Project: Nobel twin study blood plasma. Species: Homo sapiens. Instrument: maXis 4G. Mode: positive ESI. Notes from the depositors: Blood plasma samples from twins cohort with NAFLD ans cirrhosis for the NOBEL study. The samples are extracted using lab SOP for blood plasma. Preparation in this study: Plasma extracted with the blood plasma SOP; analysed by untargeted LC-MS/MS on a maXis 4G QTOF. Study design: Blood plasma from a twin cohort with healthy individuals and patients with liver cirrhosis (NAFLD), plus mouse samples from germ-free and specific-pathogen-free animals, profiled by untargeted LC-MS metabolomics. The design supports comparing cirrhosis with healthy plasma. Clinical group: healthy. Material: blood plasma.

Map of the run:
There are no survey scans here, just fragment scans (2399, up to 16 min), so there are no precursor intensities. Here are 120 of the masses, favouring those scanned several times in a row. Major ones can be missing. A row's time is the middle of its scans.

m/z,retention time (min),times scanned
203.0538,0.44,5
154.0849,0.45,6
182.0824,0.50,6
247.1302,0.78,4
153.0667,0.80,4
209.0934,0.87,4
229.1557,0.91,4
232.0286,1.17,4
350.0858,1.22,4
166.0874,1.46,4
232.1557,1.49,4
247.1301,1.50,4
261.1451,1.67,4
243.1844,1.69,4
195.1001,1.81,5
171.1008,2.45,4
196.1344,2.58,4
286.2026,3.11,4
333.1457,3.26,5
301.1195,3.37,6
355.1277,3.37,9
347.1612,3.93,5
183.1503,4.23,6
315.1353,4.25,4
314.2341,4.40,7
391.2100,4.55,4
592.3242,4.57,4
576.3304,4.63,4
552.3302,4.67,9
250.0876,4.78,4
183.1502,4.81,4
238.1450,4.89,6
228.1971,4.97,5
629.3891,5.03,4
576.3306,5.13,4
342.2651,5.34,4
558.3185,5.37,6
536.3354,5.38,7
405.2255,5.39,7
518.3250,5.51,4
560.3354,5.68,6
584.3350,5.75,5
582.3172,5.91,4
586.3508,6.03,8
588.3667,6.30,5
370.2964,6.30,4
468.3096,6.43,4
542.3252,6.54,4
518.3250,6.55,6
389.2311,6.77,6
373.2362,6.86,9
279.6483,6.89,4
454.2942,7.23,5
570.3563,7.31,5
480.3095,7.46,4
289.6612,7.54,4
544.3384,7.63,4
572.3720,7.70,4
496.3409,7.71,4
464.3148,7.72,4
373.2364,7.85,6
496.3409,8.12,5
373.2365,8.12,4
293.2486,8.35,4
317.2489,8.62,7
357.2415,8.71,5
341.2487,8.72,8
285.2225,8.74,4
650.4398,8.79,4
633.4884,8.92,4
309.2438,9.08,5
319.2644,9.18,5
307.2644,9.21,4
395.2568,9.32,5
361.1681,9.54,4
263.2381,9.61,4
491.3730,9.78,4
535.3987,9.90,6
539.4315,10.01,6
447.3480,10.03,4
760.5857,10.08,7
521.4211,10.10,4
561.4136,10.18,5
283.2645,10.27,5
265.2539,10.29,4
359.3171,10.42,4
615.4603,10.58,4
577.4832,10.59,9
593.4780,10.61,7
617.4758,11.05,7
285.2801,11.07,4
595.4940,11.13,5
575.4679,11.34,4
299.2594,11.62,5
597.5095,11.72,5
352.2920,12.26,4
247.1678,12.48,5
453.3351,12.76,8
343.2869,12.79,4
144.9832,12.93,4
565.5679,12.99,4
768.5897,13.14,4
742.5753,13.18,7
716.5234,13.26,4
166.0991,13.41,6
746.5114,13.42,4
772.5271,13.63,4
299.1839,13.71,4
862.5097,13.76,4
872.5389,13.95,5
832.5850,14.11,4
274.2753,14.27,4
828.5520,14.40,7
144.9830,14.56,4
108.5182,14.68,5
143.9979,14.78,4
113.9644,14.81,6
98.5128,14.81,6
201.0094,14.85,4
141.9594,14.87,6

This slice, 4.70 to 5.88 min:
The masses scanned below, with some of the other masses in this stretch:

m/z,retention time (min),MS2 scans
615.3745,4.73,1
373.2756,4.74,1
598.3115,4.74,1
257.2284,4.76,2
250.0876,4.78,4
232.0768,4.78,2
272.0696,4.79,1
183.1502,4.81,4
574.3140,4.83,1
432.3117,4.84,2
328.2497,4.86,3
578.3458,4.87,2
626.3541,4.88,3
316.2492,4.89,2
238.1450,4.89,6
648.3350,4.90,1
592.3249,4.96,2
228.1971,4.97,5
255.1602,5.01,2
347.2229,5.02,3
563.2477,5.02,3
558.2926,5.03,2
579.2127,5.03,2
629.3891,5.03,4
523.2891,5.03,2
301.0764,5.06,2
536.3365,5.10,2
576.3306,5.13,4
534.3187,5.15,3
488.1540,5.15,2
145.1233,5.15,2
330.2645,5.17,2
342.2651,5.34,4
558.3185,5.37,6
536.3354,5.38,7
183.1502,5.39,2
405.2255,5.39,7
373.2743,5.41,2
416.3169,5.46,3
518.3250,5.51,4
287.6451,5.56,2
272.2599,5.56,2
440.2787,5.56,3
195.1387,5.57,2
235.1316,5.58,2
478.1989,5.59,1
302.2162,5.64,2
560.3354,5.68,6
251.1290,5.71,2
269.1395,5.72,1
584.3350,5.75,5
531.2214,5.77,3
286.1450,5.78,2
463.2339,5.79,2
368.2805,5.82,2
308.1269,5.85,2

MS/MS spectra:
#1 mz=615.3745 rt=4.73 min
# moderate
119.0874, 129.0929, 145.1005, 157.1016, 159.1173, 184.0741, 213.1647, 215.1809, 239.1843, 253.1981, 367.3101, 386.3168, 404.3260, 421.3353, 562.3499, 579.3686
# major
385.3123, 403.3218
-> C32H55O11+; most likely C32H54O11 as [M+H]+. No structure assigned. Likely class: Steroids and steroid derivatives.
Peaks:
- 119.0874 = C9H11+
- 129.0929 = C7H13O2+
- 157.1016 = C12H13+
- 159.1173 = C12H15+
- 213.1647 = C16H21+
- 215.1809 = C16H23+
- 253.1981 = C19H25+
- 385.3123 = C26H41O2+
- 403.3218 = C26H43O3+
- 421.3353 = C26H45O4+
- 562.3499 = C32H50O8+•

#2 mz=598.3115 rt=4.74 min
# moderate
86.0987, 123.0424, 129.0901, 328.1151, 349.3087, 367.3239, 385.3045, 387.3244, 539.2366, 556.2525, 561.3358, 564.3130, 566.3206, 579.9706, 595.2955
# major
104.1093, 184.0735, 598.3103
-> The ion is C28H50NNaO9P+. Likely class: Glycerophospholipids. Another ion of the same compound would help confirm this.
Peaks:
- 123.0424 = C5H8NaO2+
- 349.3087 = C21H42NaO2+
- 367.3239 = C23H43O3+
- 387.3244 = C24H44NaO2+
- 598.3103 = C28H50NNaO9P+ precursor

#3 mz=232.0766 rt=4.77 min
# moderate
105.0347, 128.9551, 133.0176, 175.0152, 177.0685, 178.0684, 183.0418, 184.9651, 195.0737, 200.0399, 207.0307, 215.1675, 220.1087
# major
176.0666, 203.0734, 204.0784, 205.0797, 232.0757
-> Best ion formula, uncertain: C16H10NO+. Another ion of the same compound would help confirm this.

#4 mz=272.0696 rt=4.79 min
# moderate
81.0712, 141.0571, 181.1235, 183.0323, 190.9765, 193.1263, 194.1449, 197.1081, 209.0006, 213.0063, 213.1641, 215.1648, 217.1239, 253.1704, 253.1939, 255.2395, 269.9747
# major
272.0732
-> By mass alone: 81.0712 C6H9+. No confident formula. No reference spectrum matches.

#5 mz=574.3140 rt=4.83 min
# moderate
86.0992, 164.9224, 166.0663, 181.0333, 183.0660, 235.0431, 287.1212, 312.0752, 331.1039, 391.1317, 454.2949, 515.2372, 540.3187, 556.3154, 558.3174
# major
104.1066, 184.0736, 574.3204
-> The ion is C26H50NNaO9P+. Likely class: Glycerophospholipids. Another ion of the same compound would help confirm this.
Peaks:
- 104.1066 = C5H14NO+
- 166.0663 = C12H8N+
- 183.0660 = C9H11O4+
- 454.2949 = C21H45NO7P+
- 515.2372 = C23H41NaO9P+ loss of C3H9N
- 574.3204 = C26H50NNaO9P+ precursor

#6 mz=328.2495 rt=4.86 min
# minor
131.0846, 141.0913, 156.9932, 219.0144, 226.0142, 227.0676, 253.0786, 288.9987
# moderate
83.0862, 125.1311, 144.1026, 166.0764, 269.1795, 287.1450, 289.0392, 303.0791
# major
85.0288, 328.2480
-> The ion is C18H34NO4+.
Peaks:
- 83.0862 = C6H11+
- 85.0288 = C4H5O2+
- 141.0913 = C8H13O2+
- 144.1026 = C7H14NO2+
- 328.2480 = C18H34NO4+ precursor

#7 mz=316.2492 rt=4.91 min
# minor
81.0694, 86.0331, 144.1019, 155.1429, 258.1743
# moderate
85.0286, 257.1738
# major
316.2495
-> Lipid: CAR 10:0 (C17H33NO4, [M+H]+). The spectrum gives chain length, not branching or attachment site.
Peaks:
- 85.0286 = C4H5O2+
- 144.1019 = C7H14NO2+
- 316.2495 = C17H34NO4+ precursor

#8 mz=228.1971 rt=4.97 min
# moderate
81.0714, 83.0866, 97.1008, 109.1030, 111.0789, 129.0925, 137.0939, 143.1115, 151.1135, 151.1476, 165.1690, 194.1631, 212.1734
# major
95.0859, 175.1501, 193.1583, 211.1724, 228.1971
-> The ion is C13H26NO2+. Likely class: Fatty Acyls.
Peaks:
- 81.0714 = C6H9+
- 83.0866 = C6H11+
- 95.0859 = C7H11+
- 97.1008 = C7H13+
- 109.1030 = C8H13+
- 129.0925 = C7H13O2+ loss of C6H13N
- 151.1135 = C10H15O+
- 175.1501 = C13H19+ loss of 2 H2O + NH3
- 193.1583 = C13H21O+ loss of H2O + NH3
- 228.1971 = C13H26NO2+ precursor

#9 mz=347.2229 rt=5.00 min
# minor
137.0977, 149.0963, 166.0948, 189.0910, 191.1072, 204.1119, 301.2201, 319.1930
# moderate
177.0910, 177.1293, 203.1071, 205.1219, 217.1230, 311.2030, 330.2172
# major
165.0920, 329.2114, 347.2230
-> The ion is C21H31O4+.
Peaks:
- 137.0977 = C9H13O+
- 149.0963 = C10H13O+
- 165.0920 = C10H13O2+
- 177.0910 = C11H13O2+
- 177.1293 = C12H17O+
- 189.0910 = C12H13O2+
- 191.1072 = C12H15O2+
- 203.1071 = C13H15O2+
- 205.1219 = C13H17O2+
- 217.1230 = C14H17O2+
- 301.2201 = C20H29O2+ loss of CH2O2
- 311.2030 = C21H27O2+ loss of 2 H2O
- 319.1930 = C19H27O4+ loss of C2H4
- 329.2114 = C21H29O3+ loss of H2O
- 347.2230 = C21H31O4+ precursor

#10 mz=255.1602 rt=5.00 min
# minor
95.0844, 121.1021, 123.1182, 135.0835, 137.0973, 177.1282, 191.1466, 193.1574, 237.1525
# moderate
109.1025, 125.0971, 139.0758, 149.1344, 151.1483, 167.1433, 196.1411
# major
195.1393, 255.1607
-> The ion is C14H23O4+.
Peaks:
- 109.1025 = C8H13+
- 123.1182 = C9H15+
- 125.0971 = C8H13O+
- 137.0973 = C9H13O+
- 139.0758 = C8H11O2+
- 149.1344 = C11H17+
- 151.1483 = C11H19+
- 167.1433 = C11H19O+ loss of C3H4O3
- 177.1282 = C12H17O+ loss of C2H6O3
- 195.1393 = C12H19O2+ loss of C2H4O2
- 255.1607 = C14H23O4+ precursor

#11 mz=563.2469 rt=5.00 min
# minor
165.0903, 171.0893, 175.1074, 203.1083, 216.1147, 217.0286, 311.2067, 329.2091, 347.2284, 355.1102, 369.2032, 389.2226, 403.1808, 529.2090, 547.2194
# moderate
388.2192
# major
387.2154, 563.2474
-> C27H40NaO11+; most likely C27H40O11 as [M+Na]+. No structure assigned.
Peaks:
- 387.2154 = C21H32NaO5+
- 563.2474 = C27H40NaO11+ precursor

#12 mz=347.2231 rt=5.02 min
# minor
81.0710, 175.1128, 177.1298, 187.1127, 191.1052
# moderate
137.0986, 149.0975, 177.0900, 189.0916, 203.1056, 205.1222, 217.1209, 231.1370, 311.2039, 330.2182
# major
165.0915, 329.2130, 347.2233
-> C21H31O4+; most likely C21H30O4 as [M+H]+. No structure assigned.
Peaks:
- 81.0710 = C6H9+
- 149.0975 = C10H13O+
- 165.0915 = C10H13O2+
- 175.1128 = C12H15O+
- 187.1127 = C13H15O+
- 189.0916 = C12H13O2+
- 205.1222 = C13H17O2+
- 311.2039 = C21H27O2+ loss of 2 H2O
- 329.2130 = C21H29O3+ loss of H2O
- 347.2233 = C21H31O4+ precursor
Candidates for C21H30O4 [M+H]+, with the chance of each:
- Cc1c(C)c2c(c(C)c1O)C=CC(C)(CCCC(C)CCC(=O)O)O2 (in silico): 13%
- none of these: 87%

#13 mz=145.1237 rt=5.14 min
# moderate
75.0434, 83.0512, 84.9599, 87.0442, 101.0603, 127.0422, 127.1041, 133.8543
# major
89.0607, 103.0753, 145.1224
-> C8H17O2+; most likely C8H16O2 as [M+H]+. No structure assigned. Likely class: Fatty Acyls.
Peaks:
- 75.0434 = C3H7O2+ loss of C5H10
- 87.0442 = C4H7O2+ loss of C4H10
- 101.0603 = C5H9O2+ loss of C3H8
- 103.0753 = C5H11O2+ loss of C3H6
- 145.1224 = C8H17O2+ precursor
Candidates for C8H16O2 [M+H]+, with the chance of each:
- octanoate, CCCCCCCC(=O)O: 52%
- Methyl heptanoate, CCCCCCC(=O)OC: 10%
- 6-Methylheptanoic acid, CC(C)CCCCC(=O)O: 5%
- 2-Methylheptanoic acid, CCCCCC(C)C(=O)O: 5%
- 5-Methylheptanoic acid, CCC(C)CCCC(=O)O: 3%
- none of these: 25%

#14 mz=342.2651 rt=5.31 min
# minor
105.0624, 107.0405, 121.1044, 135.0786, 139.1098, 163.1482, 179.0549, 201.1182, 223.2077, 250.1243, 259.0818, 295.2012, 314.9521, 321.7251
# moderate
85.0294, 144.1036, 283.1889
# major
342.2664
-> The ion is C19H36NO4+. Likely class: Fatty Acyls.
Peaks:
- 85.0294 = C4H5O2+
- 144.1036 = C7H14NO2+
- 163.1482 = C12H19+
- 223.2077 = C15H27O+
- 342.2664 = C19H36NO4+ precursor

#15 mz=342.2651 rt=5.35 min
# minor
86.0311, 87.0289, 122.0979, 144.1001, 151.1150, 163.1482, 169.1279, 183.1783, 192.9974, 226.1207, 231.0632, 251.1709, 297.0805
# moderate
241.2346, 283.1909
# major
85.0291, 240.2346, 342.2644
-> The ion is C19H36NO4+. Likely class: Fatty Acyls.
Peaks:
- 85.0291 = C4H5O2+
- 240.2346 = C15H30NO+
- 283.1909 = C16H27O4+ loss of C3H9N
- 342.2644 = C19H36NO4+ precursor

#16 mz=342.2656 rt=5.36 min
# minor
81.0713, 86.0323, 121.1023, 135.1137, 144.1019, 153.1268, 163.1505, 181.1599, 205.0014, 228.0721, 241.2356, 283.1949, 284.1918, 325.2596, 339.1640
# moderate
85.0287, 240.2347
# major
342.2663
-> Lipid: CAR 12:1 (C19H35NO4, [M+H]+).
Peaks:
- 81.0713 = C6H9+
- 85.0287 = C4H5O2+
- 121.1023 = C9H13+
- 144.1019 = C7H14NO2+
- 240.2347 = C15H30NO+
- 342.2663 = C19H36NO4+ precursor

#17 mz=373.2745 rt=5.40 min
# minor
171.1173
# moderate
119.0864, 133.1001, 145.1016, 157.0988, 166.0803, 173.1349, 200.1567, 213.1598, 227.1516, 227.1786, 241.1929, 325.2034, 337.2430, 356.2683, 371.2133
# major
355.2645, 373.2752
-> The ion is C24H37O3+. Likely class: Steroids and steroid derivatives.
Peaks:
- 119.0864 = C9H11+
- 145.1016 = C11H13+
- 171.1173 = C13H15+
- 355.2645 = C24H35O2+ loss of H2O
- 373.2752 = C24H37O3+ precursor

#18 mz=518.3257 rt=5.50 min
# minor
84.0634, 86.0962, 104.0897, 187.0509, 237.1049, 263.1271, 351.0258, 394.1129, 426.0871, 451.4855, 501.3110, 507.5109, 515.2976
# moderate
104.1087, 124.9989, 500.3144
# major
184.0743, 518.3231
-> Lipid: LPC 18:3 (C26H48NO7P, [M+H]+).
Peaks:
- 86.0962 = C5H12N+
- 104.1087 = C5H14NO+
- 184.0743 = C5H15NO4P+
- 500.3144 = C26H47NO6P+ loss of H2O
- 518.3231 = C26H49NO7P+ precursor

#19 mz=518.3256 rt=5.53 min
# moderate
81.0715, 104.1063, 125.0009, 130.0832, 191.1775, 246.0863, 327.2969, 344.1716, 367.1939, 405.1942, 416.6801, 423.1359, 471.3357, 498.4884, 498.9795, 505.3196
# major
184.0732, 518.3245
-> Fragments are those of a lysophosphatidylcholine. Mass fits LPC 18:3, C26H48NO7P, as [M+H]+.
Peaks:
- 81.0715 = C6H9+
- 125.0009 = C2H6O4P+
- 184.0732 = C5H15NO4P+
- 518.3245 = C26H49NO7P+ precursor

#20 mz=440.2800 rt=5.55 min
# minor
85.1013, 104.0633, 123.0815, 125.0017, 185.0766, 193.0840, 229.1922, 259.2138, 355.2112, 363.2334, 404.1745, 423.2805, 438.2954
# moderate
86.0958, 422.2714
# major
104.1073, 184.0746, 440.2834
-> Level 3: LPC 12:0 | C20H42NO7P | [M+H]+. Branching and the place of the chain on the backbone are not determined.
Peaks:
- 86.0958 = C5H12N+
- 104.1073 = C5H14NO+
- 184.0746 = C5H15NO4P+
- 422.2714 = C20H41NO6P+ loss of H2O
- 440.2834 = C20H43NO7P+ precursor

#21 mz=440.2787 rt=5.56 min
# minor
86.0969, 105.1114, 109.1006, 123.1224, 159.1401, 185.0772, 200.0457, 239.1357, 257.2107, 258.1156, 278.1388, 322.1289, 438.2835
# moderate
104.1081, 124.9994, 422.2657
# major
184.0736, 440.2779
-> Lipid: LPC 12:0 (C20H42NO7P, [M+H]+).
Peaks:
- 86.0969 = C5H12N+
- 104.1081 = C5H14NO+
- 124.9994 = C2H6O4P+
- 184.0736 = C5H15NO4P+
- 257.2107 = C15H29O3+
- 440.2779 = C20H43NO7P+ precursor

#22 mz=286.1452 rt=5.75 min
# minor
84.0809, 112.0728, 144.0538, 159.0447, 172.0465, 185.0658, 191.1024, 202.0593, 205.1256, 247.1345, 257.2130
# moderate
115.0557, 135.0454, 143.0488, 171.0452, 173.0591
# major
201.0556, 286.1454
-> [M+H]+ of Piperine (C17H19NO3); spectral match. O=C(C=CC=Cc1ccc2c(c1)OCO2)N1CCCCC1 No standard was run, so an isomer is possible. Class: Alkaloids and derivatives.
Peaks:
- 115.0557 = C9H7+
- 135.0454 = C8H7O2+
- 143.0488 = C10H7O+
- 159.0447 = C10H7O2+
- 171.0452 = C11H7O2+
- 201.0556 = C12H9O3+ (piece *C(=O)C=CC=Cc1ccc2c(c1)OCO2)
- 286.1454 = C17H20NO3+ precursor

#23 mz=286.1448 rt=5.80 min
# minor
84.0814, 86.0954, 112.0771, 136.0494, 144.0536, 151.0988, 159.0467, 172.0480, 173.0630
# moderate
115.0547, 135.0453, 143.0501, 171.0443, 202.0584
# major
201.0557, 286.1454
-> [M+H]+ of Piperine (C17H19NO3); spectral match. O=C(C=CC=Cc1ccc2c(c1)OCO2)N1CCCCC1.
Peaks:
- 84.0814 = C5H10N+ tetrahydropyridinium (piperidine type)
- 112.0771 = C6H10NO+ (piece *C(=O)N1CCCCC1)
- 115.0547 = C9H7+
- 135.0453 = C8H7O2+
- 143.0501 = C10H7O+
- 171.0443 = C11H7O2+
- 201.0557 = C12H9O3+ (piece *C(=O)C=CC=Cc1ccc2c(c1)OCO2)
- 286.1454 = C17H20NO3+ precursor

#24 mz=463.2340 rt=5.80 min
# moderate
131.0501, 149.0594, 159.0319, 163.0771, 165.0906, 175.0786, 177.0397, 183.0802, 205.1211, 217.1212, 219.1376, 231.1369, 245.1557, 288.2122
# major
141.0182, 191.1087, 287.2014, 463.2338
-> The ion is C25H35O8+.
Peaks:
- 131.0501 = C9H7O+
- 141.0182 = C6H5O4+
- 149.0594 = C9H9O2+
- 163.0771 = C10H11O2+
- 177.0397 = C6H9O6+
- 183.0802 = C13H11O+
- 191.1087 = C12H15O2+
- 219.1376 = C14H19O2+
- 245.1557 = C16H21O2+
- 287.2014 = C19H27O2+
- 288.2122 = C19H28O2+•
- 463.2338 = C25H35O8+ precursor

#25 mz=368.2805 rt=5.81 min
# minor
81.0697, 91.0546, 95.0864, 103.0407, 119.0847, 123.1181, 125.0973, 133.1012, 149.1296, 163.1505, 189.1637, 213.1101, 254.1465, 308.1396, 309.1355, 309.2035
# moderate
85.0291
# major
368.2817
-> The ion is C21H38NO4+. Likely class: Fatty Acyls.
Peaks:
- 81.0697 = C6H9+
- 85.0291 = C4H5O2+
- 91.0546 = C7H7+
- 95.0864 = C7H11+
- 103.0407 = C4H7O3+
- 123.1181 = C9H15+
- 125.0973 = C8H13O+
- 133.1012 = C10H13+
- 189.1637 = C14H21+
- 368.2817 = C21H38NO4+ precursor

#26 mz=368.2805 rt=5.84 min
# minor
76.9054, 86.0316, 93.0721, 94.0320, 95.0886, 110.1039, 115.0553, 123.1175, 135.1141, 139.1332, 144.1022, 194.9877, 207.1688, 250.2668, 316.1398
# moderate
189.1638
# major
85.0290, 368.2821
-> The ion is C21H38NO4+.
Peaks:
- 85.0290 = C4H5O2+
- 115.0553 = C9H7+
- 123.1175 = C9H15+
- 144.1022 = C7H14NO2+
- 189.1638 = C14H21+
- 368.2821 = C21H38NO4+ precursor

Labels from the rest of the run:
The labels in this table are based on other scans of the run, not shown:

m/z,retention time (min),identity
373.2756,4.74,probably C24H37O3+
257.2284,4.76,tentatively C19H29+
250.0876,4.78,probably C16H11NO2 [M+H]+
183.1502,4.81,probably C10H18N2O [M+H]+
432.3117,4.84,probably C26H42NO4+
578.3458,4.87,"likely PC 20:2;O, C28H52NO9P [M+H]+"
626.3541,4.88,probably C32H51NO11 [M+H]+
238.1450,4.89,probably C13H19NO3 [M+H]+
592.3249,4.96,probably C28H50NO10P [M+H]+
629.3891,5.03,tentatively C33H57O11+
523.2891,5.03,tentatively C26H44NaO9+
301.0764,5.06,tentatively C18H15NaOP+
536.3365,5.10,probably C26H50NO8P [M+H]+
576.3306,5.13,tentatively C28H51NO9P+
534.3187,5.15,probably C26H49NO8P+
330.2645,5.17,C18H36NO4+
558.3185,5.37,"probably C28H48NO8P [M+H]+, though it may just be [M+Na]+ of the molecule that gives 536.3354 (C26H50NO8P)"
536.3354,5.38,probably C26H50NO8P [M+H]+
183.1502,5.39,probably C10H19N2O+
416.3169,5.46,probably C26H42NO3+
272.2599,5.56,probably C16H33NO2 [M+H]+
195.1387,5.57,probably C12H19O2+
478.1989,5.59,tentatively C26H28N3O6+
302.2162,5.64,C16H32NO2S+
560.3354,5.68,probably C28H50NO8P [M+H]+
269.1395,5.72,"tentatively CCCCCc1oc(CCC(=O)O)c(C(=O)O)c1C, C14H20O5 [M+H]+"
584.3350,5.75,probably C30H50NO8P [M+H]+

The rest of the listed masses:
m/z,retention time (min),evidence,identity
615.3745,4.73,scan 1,probably C32H54O11 [M+H]+
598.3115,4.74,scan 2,probably C28H50NNaO9P+
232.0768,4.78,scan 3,tentatively C16H10NO+
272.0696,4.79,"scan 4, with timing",probably [M+Na]+ of the molecule that gives 250.0876 (C16H11NO2)
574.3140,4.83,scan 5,probably C26H50NNaO9P+
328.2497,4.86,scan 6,C18H34NO4+
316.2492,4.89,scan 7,"CAR 10:0, C17H33NO4 [M+H]+"
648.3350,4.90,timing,probably [M+Na]+ of the molecule that gives 626.3541 (C32H51NO11)
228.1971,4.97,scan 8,C13H26NO2+
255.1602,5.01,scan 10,C14H23O4+
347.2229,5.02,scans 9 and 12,probably C21H30O4 [M+H]+
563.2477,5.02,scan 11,probably C27H40O11 [M+Na]+
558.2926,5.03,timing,probably [M+NH4]+ of the molecule that gives 563.2477 (C27H40O11)
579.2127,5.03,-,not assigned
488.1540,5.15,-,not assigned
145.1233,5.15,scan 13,probably C8H16O2 [M+H]+
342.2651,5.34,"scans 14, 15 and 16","CAR 12:1, C19H35NO4 [M+H]+"
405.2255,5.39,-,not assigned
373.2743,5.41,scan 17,C24H37O3+
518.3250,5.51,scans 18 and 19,"LPC 18:3, C26H48NO7P [M+H]+"
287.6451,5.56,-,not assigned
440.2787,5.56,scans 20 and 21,"LPC 12:0, C20H42NO7P [M+H]+"
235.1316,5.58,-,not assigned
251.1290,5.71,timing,probably [M+H-H2O]+ of the molecule that gives 269.1395 (tentatively CCCCCc1oc(CCC(=O)O)c(C(=O)O)c1C)
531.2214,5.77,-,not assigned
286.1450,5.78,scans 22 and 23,"putatively Piperine, C17H19NO3 [M+H]+"
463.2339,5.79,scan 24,C25H35O8+
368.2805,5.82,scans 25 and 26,C21H38NO4+
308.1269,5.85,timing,probably [M+Na]+ of the molecule that gives 286.1450 (putatively Piperine)

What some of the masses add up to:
- At 4.78 min, 2 masses probably come from one molecule, C16H11NO2: 250.0876 [M+H]+ and 272.0696 [M+Na]+.
- At 4.88 min, 2 masses probably come from one molecule, C32H51NO11: 626.3541 [M+H]+ and 648.3350 [M+Na]+.
- At 5.02 min, 2 masses probably come from one molecule, C27H40O11: 563.2477 [M+Na]+ and 558.2926 [M+NH4]+.
- At 5.72 min, 2 masses probably come from one molecule, tentatively CCCCCc1oc(CCC(=O)O)c(C(=O)O)c1C (C14H20O5): 269.1395 [M+H]+ and 251.1290 [M+H-H2O]+.
- At 5.78 min, 2 masses probably come from one molecule, putatively Piperine (C17H19NO3): 286.1450 [M+H]+ and 308.1269 [M+Na]+.